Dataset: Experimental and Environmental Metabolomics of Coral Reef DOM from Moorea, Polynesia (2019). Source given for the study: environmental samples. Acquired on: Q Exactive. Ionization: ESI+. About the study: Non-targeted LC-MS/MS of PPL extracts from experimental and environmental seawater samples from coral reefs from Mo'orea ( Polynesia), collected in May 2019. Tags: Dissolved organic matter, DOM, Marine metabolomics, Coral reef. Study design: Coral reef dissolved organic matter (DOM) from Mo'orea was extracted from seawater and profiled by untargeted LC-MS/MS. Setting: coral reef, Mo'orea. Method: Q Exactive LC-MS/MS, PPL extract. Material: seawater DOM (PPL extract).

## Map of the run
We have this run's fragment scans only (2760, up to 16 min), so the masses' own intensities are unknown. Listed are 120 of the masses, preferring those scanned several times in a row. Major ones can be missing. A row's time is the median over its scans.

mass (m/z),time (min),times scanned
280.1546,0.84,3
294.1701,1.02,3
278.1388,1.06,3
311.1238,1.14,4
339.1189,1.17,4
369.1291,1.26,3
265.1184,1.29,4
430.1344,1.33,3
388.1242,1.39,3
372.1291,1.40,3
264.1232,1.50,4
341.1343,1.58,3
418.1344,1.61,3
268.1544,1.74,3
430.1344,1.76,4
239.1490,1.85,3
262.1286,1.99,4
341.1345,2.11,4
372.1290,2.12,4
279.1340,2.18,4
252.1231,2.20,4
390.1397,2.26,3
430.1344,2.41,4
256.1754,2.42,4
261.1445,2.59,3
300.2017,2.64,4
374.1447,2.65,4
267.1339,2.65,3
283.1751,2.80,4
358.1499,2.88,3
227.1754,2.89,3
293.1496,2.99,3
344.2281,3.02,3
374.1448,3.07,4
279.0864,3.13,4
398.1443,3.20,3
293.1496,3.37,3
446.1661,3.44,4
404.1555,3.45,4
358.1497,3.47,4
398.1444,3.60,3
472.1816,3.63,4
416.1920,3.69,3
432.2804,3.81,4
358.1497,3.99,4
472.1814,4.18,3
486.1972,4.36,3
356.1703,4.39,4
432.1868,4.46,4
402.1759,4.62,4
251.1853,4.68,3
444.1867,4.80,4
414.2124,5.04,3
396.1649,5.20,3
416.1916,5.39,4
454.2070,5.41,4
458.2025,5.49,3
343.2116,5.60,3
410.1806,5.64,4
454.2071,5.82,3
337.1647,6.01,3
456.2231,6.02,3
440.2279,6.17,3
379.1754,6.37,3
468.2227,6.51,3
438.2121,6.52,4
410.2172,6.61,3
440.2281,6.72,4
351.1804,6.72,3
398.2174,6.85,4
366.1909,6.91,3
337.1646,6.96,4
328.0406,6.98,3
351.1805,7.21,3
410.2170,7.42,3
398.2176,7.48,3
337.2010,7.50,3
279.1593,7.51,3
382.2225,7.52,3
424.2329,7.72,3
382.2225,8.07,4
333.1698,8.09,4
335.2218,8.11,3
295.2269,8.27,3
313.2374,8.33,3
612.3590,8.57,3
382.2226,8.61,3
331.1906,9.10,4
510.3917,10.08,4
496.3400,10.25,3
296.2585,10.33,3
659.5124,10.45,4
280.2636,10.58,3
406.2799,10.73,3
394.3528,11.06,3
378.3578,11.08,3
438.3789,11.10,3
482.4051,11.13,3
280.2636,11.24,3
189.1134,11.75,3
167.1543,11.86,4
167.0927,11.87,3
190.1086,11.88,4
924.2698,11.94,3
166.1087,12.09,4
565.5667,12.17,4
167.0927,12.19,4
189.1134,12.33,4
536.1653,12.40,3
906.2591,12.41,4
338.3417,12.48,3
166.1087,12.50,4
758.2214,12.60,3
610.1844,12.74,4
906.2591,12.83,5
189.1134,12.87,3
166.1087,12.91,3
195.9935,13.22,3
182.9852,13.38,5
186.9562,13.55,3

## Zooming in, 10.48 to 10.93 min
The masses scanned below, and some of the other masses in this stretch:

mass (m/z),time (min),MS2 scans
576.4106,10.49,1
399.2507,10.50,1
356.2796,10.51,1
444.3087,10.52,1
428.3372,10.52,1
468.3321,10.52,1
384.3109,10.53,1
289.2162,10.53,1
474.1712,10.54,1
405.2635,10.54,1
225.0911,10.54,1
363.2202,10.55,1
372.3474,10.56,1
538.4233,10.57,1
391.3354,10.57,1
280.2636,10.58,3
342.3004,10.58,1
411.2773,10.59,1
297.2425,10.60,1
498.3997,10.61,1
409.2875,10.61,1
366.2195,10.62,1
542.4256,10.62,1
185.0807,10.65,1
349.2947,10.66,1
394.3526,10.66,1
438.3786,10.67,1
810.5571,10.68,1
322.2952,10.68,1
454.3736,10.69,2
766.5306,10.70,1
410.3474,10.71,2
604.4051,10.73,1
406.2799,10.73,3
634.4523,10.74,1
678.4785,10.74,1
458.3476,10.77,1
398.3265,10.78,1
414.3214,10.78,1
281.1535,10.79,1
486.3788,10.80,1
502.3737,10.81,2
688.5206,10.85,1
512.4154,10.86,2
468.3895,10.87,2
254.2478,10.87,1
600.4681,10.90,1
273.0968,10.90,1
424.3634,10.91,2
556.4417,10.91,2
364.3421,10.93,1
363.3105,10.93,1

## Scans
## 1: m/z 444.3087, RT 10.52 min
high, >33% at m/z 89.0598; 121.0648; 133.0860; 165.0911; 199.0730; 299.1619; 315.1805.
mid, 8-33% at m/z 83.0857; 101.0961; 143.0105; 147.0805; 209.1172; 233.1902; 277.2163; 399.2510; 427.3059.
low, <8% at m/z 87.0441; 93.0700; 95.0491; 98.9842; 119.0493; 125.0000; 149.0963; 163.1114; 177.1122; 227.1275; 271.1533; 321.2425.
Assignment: Best ion formula, uncertain: C20H47NO7P+. This scan alone may not settle the call. Confidence 0.83.
Annotated peaks:
  83.0857 C6H11+
  89.0598 C4H9O2+
  93.0700 C7H9+
  98.9842 H4O4P+
  101.0961 C6H13O+
  121.0648 C8H9O+
  133.0860 C6H13O3+
  143.0105 C2H8O5P+
  147.0805 C10H11O+
  165.0911 C10H13O2+
  177.1122 C8H17O4+
  199.0730 C6H16O5P+
  209.1172 C12H17O3+
  227.1275 C12H19O4+
  233.1902 C16H25O+
  277.2163 C18H29O2+
  299.1619 C12H28O6P+
  399.2510 C18H40O7P+

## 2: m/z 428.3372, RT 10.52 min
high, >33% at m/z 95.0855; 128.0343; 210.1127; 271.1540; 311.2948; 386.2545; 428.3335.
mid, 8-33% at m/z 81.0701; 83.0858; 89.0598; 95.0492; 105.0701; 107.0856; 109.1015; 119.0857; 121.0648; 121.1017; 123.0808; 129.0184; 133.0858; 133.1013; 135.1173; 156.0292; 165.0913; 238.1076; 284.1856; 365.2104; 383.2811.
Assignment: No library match. Candidate ion formulas, none certain: C24H46NO5+, score 0.90. Under C24H46NO5+: assigned product ions: 311.2948 C20H39O2+, 284.1856 C15H26NO4+, 271.1540 C14H23O5+, 210.1127 C11H16NO3+, 165.0913 C10H13O2+, 156.0292 C6H6NO4+, 135.1173 C10H15+, 133.1013 C10H13+, 129.0184 C5H5O4+, 123.0808 C8H11O+, 121.1017 C9H13+, 121.0648 C8H9O+, 119.0857 C9H11+, 109.1015 C8H13+, 107.0856 C8H11+, 105.0701 C8H9+, 95.0855 C7H11+, 95.0492 C6H7O+, 83.0858 C6H11+, 81.0701 C6H9+.

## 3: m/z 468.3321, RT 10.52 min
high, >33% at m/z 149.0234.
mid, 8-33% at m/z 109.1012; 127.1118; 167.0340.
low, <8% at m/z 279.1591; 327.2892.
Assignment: Best ion formula, uncertain: C26H46NO6+. Confidence 0.69.
Annotated peaks:
  109.1012 C8H13+
  127.1118 C8H15O+
  149.0234 C8H5O3+
  167.0340 C8H7O4+
  279.1591 C16H23O4+

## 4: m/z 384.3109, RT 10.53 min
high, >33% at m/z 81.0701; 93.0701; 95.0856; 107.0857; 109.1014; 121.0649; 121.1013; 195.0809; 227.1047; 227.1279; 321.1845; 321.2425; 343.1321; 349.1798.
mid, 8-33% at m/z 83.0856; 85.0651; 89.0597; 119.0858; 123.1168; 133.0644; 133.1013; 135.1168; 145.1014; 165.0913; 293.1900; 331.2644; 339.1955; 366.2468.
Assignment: Ion C22H42NO4+, likely [M+NH4]+ of C22H38O4; structure open. Confidence 0.88.
Annotated peaks:
  81.0701 C6H9+
  83.0856 C6H11+
  85.0651 C5H9O+
  93.0701 C7H9+
  95.0856 C7H11+
  107.0857 C8H11+
  109.1014 C8H13+
  119.0858 C9H11+
  121.0649 C8H9O+
  121.1013 C9H13+
  123.1168 C9H15+
  133.0644 C9H9O+
  133.1013 C10H13+
  135.1168 C10H15+
  145.1014 C11H13+
  165.0913 C10H13O2+
  227.1279 C12H19O4+
  321.2425 C20H33O3+
  331.2644 C22H35O2+

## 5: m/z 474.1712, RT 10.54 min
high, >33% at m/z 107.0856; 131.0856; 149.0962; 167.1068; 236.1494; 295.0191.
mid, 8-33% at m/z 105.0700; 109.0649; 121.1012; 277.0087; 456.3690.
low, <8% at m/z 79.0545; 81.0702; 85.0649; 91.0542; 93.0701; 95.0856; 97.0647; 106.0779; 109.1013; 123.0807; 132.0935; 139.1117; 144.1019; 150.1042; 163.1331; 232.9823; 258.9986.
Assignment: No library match. No confident formula. Small ions: 167.1068 C10H15O2+, 163.1331 C8H19O3+, 149.0962 C10H13O+, 131.0856 C10H11+, 121.1012 C9H13+, 109.0649 C7H9O+, 107.0856 C8H11+, 105.0700 C8H9+, 93.0701 C7H9+, 85.0649 C5H9O+, 79.0545 C6H7+.

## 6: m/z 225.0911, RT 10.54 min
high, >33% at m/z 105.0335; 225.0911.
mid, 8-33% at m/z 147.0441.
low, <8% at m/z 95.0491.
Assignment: [M+H]+ of C15H12O2, probably Dibenzoylmethane, O=C(CC(=O)c1ccccc1)c1ccccc1. Confidence 0.77.
Annotated peaks:
  105.0335 C7H5O+ benzoyl
  147.0441 C9H7O2+
  225.0911 C15H13O2+ precursor
Possible structures for C15H12O2 [M+H]+ (probability):
  77% Dibenzoylmethane, O=C(CC(=O)c1ccccc1)c1ccccc1
  23% other

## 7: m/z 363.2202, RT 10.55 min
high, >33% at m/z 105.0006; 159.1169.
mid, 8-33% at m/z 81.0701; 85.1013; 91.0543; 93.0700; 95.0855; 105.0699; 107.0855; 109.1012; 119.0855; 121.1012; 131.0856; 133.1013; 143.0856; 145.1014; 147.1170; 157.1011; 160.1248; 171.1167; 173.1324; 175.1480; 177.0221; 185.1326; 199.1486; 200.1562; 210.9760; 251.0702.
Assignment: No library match. Candidate ion formulas, none certain: C18H35O5S+, score 0.30. Small ions: 173.1324 C13H17+, 171.1167 C13H15+, 159.1169 C12H15+, 157.1011 C12H13+, 147.1170 C11H15+, 145.1014 C11H13+, 143.0856 C11H11+, 133.1013 C10H13+, 131.0856 C10H11+, 121.1012 C9H13+, 119.0855 C9H11+, 109.1012 C8H13+, 107.0855 C8H11+, 105.0699 C8H9+, 95.0855 C7H11+, 93.0700 C7H9+, 91.0543 C7H7+, 85.1013 C6H13+, 81.0701 C6H9+.

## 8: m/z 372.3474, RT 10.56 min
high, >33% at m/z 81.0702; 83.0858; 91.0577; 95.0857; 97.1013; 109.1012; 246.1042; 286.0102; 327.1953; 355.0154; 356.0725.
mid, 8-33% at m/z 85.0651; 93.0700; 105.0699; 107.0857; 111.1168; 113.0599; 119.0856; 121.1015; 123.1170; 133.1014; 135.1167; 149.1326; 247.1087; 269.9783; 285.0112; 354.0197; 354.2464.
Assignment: Ion C22H46NO3+, likely [M+NH4]+ of C22H42O3; structure open. This scan alone may not settle the call. Confidence 0.77.
Annotated peaks:
  81.0702 C6H9+
  83.0858 C6H11+
  85.0651 C5H9O+
  93.0700 C7H9+
  95.0857 C7H11+
  97.1013 C7H13+
  105.0699 C8H9+
  107.0857 C8H11+
  109.1012 C8H13+
  111.1168 C8H15+
  113.0599 C6H9O2+
  119.0856 C9H11+
  121.1015 C9H13+
  123.1170 C9H15+
  133.1014 C10H13+
  135.1167 C10H15+
  149.1326 C11H17+

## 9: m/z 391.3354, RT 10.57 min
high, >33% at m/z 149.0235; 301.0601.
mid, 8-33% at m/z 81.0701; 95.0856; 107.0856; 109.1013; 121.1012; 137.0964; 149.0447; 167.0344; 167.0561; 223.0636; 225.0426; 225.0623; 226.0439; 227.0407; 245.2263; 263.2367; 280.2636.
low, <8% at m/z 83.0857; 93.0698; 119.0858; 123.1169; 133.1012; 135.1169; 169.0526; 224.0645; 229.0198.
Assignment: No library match. No confident formula. Small ions: 167.0561 C6H7N4O2+, 149.0447 C5H9O5+, 137.0964 C9H13O+, 135.1169 C10H15+, 133.1012 C10H13+, 123.1169 C9H15+, 121.1012 C9H13+, 119.0858 C9H11+, 109.1013 C8H13+, 107.0856 C8H11+, 95.0856 C7H11+, 93.0698 C7H9+, 83.0857 C6H11+, 81.0701 C6H9+.

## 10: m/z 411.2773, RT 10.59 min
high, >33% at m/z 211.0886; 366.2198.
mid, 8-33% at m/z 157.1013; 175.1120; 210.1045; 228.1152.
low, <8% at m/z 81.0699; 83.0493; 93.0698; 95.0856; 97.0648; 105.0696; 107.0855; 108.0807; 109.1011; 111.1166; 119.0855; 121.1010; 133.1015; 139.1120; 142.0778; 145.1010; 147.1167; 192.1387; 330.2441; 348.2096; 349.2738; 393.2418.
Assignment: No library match. Candidate ion formulas, none certain: C23H40ClN2O2+, score 0.08. Precursor loses C2H7N to 366.2198. Small ions: 157.1013 C12H13+, 147.1167 C11H15+.

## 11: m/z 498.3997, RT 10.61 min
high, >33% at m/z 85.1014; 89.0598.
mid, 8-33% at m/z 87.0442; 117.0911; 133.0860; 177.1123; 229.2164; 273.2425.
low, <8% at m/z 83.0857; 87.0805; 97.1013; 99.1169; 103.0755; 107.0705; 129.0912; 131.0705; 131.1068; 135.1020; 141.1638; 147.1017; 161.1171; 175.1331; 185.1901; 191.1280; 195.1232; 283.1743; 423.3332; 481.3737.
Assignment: [M+NH4]+ of C25H52O8; a weak lead is CCCCCCCCCCCOCCOCCOCCOCCOCCOCCOCCO or something close to it. Confidence 0.51.
Annotated peaks:
  83.0857 C6H11+
  85.1014 C6H13+
  87.0442 C4H7O2+
  89.0598 C4H9O2+
  99.1169 C7H15+
  117.0911 C6H13O2+
  131.1068 C7H15O2+
  133.0860 C6H13O3+
  141.1638 C10H21+
  177.1123 C8H17O4+
  185.1901 C12H25O+
  229.2164 C14H29O2+
  273.2425 C16H33O3+
  481.3737 C25H53O8+

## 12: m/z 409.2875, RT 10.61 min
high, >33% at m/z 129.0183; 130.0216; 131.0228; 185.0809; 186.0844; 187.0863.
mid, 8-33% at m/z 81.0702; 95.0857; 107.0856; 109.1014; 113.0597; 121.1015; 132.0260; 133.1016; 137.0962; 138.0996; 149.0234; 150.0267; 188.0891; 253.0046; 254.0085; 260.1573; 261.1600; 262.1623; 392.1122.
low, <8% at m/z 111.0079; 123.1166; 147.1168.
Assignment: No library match. No confident formula. Small ions: 147.1168 C11H15+, 137.0962 C9H13O+, 133.1016 C10H13+, 129.0183 C5H5O4+, 123.1166 C9H15+, 121.1015 C9H13+, 113.0597 C6H9O2+, 111.0079 C5H3O3+, 109.1014 C8H13+, 107.0856 C8H11+, 95.0857 C7H11+, 81.0702 C6H9+.

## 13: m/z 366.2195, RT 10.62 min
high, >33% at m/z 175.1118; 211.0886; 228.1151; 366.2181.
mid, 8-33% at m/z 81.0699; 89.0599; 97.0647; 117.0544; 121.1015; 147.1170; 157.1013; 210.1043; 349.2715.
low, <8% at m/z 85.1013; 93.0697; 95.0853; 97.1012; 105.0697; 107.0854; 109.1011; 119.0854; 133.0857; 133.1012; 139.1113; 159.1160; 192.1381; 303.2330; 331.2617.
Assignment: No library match. Candidate ion formulas, none certain: C21H33ClNO2+, score 0.13. Small ions: 157.1013 C12H13+, 147.1170 C11H15+, 133.1012 C10H13+, 133.0857 C6H13O3+, 121.1015 C9H13+, 119.0854 C9H11+, 117.0544 C5H9O3+, 109.1011 C8H13+, 105.0697 C8H9+, 97.1012 C7H13+, 97.0647 C6H9O+, 95.0853 C7H11+, 93.0697 C7H9+, 89.0599 C4H9O2+, 81.0699 C6H9+.

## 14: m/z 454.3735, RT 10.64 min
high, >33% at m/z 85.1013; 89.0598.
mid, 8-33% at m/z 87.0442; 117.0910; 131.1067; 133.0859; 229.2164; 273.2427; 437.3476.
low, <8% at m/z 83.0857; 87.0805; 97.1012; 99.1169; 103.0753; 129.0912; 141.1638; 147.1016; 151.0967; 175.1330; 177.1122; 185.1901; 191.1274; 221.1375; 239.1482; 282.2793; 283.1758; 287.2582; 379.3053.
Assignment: [M+NH4]+ of C23H48O7; a weak lead is CCCCCCCCCCCOCCOCCOCCOCCOCCOCCO or something close to it. Confidence 0.51.
Annotated peaks:
  83.0857 C6H11+
  85.1013 C6H13+
  87.0442 C4H7O2+
  89.0598 C4H9O2+
  99.1169 C7H15+
  117.0910 C6H13O2+
  131.1067 C7H15O2+
  133.0859 C6H13O3+
  141.1638 C10H21+
  177.1122 C8H17O4+
  185.1901 C12H25O+
  229.2164 C14H29O2+
  437.3476 C23H49O7+

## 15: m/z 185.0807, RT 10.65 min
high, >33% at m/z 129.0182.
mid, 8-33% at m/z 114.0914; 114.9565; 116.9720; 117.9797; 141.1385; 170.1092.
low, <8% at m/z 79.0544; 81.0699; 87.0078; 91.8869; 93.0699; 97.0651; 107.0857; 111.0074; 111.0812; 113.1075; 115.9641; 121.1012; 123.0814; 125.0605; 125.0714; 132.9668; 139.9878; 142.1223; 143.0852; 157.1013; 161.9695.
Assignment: Ion C9H13O4+, likely [M+H]+ of C9H12O4; structure open. This scan alone may not settle the call. Confidence 0.81.
Annotated peaks:
  79.0544 C6H7+
  87.0078 C3H3O3+
  93.0699 C7H9+
  107.0857 C8H11+
  129.0182 C5H5O4+

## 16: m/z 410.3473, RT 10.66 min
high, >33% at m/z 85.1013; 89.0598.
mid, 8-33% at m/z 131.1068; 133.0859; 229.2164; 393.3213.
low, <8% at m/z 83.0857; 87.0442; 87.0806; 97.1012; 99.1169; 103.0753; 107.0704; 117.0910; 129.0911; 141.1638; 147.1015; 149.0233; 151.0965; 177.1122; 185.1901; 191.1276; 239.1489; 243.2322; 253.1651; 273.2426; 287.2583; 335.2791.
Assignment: [M+NH4]+ of C21H44O6; a weak lead is 2-[2-[2-[2-(2-undecoxyethoxy)ethoxy]ethoxy]ethoxy]ethanol, CCCCCCCCCCCOCCOCCOCCOCCOCCO or something close to it. Confidence 0.51.
Annotated peaks:
  83.0857 C6H11+
  85.1013 C6H13+
  87.0442 C4H7O2+
  87.0806 C5H11O+
  99.1169 C7H15+
  131.1068 C7H15O2+
  141.1638 C10H21+
  147.1015 C7H15O3+
  185.1901 C12H25O+
  393.3213 C21H45O6+

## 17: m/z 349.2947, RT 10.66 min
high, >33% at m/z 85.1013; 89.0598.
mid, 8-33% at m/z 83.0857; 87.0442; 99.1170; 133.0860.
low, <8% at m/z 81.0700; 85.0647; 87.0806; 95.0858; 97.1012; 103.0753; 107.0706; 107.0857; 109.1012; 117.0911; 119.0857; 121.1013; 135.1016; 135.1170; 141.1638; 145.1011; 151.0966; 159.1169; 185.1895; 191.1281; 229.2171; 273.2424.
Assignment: Ion C19H41O5+, likely [M+H]+ of C19H40O5; structure open. Confidence 0.99.
Annotated peaks:
  81.0700 C6H9+
  83.0857 C6H11+
  85.0647 C5H9O+
  85.1013 C6H13+
  87.0442 C4H7O2+
  95.0858 C7H11+
  97.1012 C7H13+
  99.1170 C7H15+
  103.0753 C5H11O2+
  109.1012 C8H13+
  117.0911 C6H13O2+
  141.1638 C10H21+
  151.0966 C6H15O4+
  185.1895 C12H25O+
  273.2424 C16H33O3+
Possible structures for C19H40O5 [M+H]+ (probability):
  8% CCCCCCCCCCOCCOCCOCCOCC(C)O (in silico)
  3% CCCCCCCCCCOCC(C)OCCOCCOCCO (in silico)
  3% CCCCCCCCCCOCCOCCOCCOCCCO (in silico)
  86% other

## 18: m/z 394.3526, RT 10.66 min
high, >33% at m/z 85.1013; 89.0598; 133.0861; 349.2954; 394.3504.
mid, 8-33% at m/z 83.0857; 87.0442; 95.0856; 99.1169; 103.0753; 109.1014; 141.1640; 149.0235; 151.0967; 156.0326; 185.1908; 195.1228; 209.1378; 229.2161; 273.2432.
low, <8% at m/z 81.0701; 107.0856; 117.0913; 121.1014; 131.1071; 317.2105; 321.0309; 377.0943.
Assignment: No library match. No confident formula. Precursor loses C2H7N to 349.2954. Small ions: 151.0967 C6H15O4+, 141.1640 C10H21+, 133.0861 C6H13O3+, 131.1071 C7H15O2+, 121.1014 C9H13+, 117.0913 C6H13O2+, 109.1014 C8H13+, 107.0856 C8H11+, 103.0753 C5H11O2+, 99.1169 C7H15+, 95.0856 C7H11+, 89.0598 C4H9O2+, 87.0442 C4H7O2+, 85.1013 C6H13+, 83.0857 C6H11+, 81.0701 C6H9+. Often a marker: 133.0861 (polyethylene glycol unit), 89.0598 (polyethylene glycol unit); isomers are possible.

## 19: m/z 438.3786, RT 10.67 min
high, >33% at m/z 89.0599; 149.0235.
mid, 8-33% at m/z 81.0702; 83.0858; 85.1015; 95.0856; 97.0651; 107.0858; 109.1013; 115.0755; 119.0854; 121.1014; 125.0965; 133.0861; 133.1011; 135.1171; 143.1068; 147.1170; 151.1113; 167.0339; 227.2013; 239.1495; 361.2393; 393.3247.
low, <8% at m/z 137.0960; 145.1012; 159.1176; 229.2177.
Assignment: Ion C23H52NO6+, likely [M+NH4]+ of C23H48O6; structure open. This scan alone may not settle the call. Confidence 0.70.
Annotated peaks:
  81.0702 C6H9+
  83.0858 C6H11+
  85.1015 C6H13+
  95.0856 C7H11+
  97.0651 C6H9O+
  107.0858 C8H11+
  109.1013 C8H13+
  115.0755 C6H11O2+
  119.0854 C9H11+
  121.1014 C9H13+
  125.0965 C8H13O+
  133.1011 C10H13+
  135.1171 C10H15+
  137.0960 C9H13O+
  143.1068 C8H15O2+
  145.1012 C11H13+
  147.1170 C11H15+
  151.1113 C10H15O+
  159.1176 C12H15+
  227.2013 C14H27O2+
  239.1495 C10H23O6+

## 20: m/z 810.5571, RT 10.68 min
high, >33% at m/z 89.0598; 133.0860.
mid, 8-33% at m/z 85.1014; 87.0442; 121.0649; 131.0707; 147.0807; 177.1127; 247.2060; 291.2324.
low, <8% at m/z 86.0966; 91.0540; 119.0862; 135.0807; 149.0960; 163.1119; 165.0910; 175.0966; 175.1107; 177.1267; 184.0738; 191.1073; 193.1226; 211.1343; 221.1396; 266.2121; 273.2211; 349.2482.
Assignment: [M+NH4]+ of C41H76O14; a weak lead is CCCCCCCCCc1ccc(OCCOCCOCCOCCOCCOCCOCCOCCOCCOCCOCCOCCOCCO)cc1 or something close to it. Confidence 0.52.
Annotated peaks:
  85.1014 C6H13+
  87.0442 C4H7O2+
  89.0598 C4H9O2+
  121.0649 C8H9O+
  131.0707 C6H11O3+
  133.0860 C6H13O3+
  147.0807 C10H11O+
  149.0960 C10H13O+
  163.1119 C11H15O+
  165.0910 C10H13O2+
  175.0966 C8H15O4+
  177.1127 C8H17O4+
  247.2060 C17H27O+
  291.2324 C19H31O2+
Possible structures for C41H76O14 [M+NH4]+ (probability):
  23% CCCCCCCCCc1ccc(OCCOCCOCCOCCOCCOCCOCCOCCOCCOCCOCCOCCOCCO)cc1
  5% CCCCCCC(C)(C)c1ccc(OCCOCCOCCOCCOCCOCCOCCOCCOCCOCCOCCOCCOCCO)cc1
  5% CCC(C)CCC(CC)c1ccc(OCCOCCOCCOCCOCCOCCOCCOCCOCCOCCOCCOCCOCCO)cc1
  3% CCCCCC(C)(CC)c1ccc(OCCOCCOCCOCCOCCOCCOCCOCCOCCOCCOCCOCCOCCO)cc1
  64% other

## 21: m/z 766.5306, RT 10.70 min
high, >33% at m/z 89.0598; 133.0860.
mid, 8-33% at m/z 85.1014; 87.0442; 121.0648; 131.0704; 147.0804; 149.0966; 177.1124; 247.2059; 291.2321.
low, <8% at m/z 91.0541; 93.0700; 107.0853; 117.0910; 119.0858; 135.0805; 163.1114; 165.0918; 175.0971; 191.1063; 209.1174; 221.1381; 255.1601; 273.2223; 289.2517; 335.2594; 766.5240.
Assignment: [M+NH4]+ of C39H72O13; a weak lead is CCCCCCCCCc1ccc(OCCOCCOCCOCCOCCOCCOCCOCCOCCOCCOCCOCCO)cc1 or something close to it. Confidence 0.52.
Annotated peaks:
  85.1014 C6H13+
  87.0442 C4H7O2+
  89.0598 C4H9O2+
  121.0648 C8H9O+
  131.0704 C6H11O3+
  133.0860 C6H13O3+
  135.0805 C9H11O+
  147.0804 C10H11O+
  149.0966 C10H13O+
  163.1114 C11H15O+
  165.0918 C10H13O2+
  175.0971 C8H15O4+
  177.1124 C8H17O4+
  247.2059 C17H27O+
  291.2321 C19H31O2+
  766.5240 C39H76NO13+ precursor
Possible structures for C39H72O13 [M+NH4]+ (probability):
  33% CCCCCCCCCc1ccc(OCCOCCOCCOCCOCCOCCOCCOCCOCCOCCOCCOCCO)cc1
  4% CCCCCCC(C)(C)c1ccc(OCCOCCOCCOCCOCCOCCOCCOCCOCCOCCOCCOCCO)cc1
  63% other

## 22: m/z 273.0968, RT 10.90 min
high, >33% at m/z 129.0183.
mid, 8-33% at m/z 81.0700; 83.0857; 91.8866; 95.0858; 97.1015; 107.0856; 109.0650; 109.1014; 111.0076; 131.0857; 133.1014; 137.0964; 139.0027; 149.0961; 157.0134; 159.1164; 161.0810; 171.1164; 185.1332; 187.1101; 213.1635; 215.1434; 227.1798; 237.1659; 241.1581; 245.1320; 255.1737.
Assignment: Best ion formula, uncertain: C12H17O7+. Confidence 0.84.
Annotated peaks:
  81.0700 C6H9+
  83.0857 C6H11+
  95.0858 C7H11+
  97.1015 C7H13+
  107.0856 C8H11+
  109.0650 C7H9O+
  109.1014 C8H13+
  111.0076 C5H3O3+
  129.0183 C5H5O4+
  131.0857 C10H11+
  133.1014 C10H13+
  137.0964 C9H13O+
  149.0961 C10H13O+
  157.0134 C6H5O5+
  161.0810 C7H13O4+

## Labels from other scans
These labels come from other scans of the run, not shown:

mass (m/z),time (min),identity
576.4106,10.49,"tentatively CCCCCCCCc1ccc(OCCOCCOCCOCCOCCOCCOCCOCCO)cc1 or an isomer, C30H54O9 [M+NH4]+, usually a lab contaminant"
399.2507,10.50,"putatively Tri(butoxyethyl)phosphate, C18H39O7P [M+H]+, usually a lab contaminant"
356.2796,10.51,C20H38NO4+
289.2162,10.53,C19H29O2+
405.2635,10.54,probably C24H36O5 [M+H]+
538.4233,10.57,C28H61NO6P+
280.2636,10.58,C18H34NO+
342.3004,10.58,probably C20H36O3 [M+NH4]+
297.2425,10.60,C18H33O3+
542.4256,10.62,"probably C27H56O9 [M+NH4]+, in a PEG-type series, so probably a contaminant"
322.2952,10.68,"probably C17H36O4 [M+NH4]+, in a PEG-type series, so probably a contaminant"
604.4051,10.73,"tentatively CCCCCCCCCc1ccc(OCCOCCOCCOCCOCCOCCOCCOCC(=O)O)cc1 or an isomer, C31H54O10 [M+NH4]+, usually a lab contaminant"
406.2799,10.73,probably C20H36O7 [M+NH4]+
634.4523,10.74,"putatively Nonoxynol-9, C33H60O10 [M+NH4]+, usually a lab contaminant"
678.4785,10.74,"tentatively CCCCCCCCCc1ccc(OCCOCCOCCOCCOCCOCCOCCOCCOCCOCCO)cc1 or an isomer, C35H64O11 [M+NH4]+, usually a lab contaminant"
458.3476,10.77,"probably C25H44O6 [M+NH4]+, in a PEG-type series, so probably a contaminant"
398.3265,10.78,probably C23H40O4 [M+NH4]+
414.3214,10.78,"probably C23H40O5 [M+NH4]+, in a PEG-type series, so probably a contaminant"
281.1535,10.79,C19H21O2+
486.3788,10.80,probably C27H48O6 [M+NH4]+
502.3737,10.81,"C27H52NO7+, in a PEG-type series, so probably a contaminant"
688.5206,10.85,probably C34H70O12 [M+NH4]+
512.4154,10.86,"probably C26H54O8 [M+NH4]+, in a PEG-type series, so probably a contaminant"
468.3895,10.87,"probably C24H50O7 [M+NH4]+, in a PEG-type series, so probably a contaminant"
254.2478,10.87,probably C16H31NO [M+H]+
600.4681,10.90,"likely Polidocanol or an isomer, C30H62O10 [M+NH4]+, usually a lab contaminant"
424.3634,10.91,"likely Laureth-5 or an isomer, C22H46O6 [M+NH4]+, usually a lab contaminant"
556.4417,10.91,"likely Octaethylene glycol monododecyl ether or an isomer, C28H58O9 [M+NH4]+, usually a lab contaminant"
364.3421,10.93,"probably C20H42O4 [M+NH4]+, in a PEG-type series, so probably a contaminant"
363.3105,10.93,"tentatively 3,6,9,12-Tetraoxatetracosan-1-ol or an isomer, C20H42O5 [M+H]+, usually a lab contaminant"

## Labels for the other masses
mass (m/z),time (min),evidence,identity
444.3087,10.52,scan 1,tentatively C20H47NO7P+
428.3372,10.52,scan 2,unknown
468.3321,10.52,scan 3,tentatively C26H46NO6+
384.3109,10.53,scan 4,probably C22H38O4 [M+NH4]+
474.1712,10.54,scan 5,unknown
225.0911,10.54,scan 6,"likely Dibenzoylmethane, C15H12O2 [M+H]+"
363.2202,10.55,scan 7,unknown
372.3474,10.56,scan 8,probably C22H42O3 [M+NH4]+
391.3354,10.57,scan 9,unknown
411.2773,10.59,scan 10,unknown
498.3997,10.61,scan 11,"tentatively CCCCCCCCCCCOCCOCCOCCOCCOCCOCCOCCO or an isomer, C25H52O8 [M+NH4]+, usually a lab contaminant"
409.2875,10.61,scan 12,unknown
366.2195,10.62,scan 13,unknown
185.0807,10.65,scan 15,probably C9H12O4 [M+H]+
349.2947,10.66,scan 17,probably C19H40O5 [M+H]+
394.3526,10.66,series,"likely an ethoxylated polymer, one of a series with steps of C2H4O"
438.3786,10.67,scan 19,"probably C23H48O6 [M+NH4]+, in a PEG-type series, so probably a contaminant"
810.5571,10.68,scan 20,"tentatively CCCCCCCCCc1ccc(OCCOCCOCCOCCOCCOCCOCCOCCOCCOCCOCCOCCOCCO)cc1 or an isomer, C41H76O14 [M+NH4]+, usually a lab contaminant"
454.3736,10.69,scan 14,"tentatively CCCCCCCCCCCOCCOCCOCCOCCOCCOCCO or an isomer, C23H48O7 [M+NH4]+, usually a lab contaminant"
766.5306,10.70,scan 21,"tentatively CCCCCCCCCc1ccc(OCCOCCOCCOCCOCCOCCOCCOCCOCCOCCOCCOCCO)cc1 or an isomer, C39H72O13 [M+NH4]+, usually a lab contaminant"
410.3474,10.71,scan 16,"tentatively 2-[2-[2-[2-(2-undecoxyethoxy)ethoxy]ethoxy]ethoxy]ethanol or an isomer, C21H44O6 [M+NH4]+, usually a lab contaminant"
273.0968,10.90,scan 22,tentatively C12H17O7+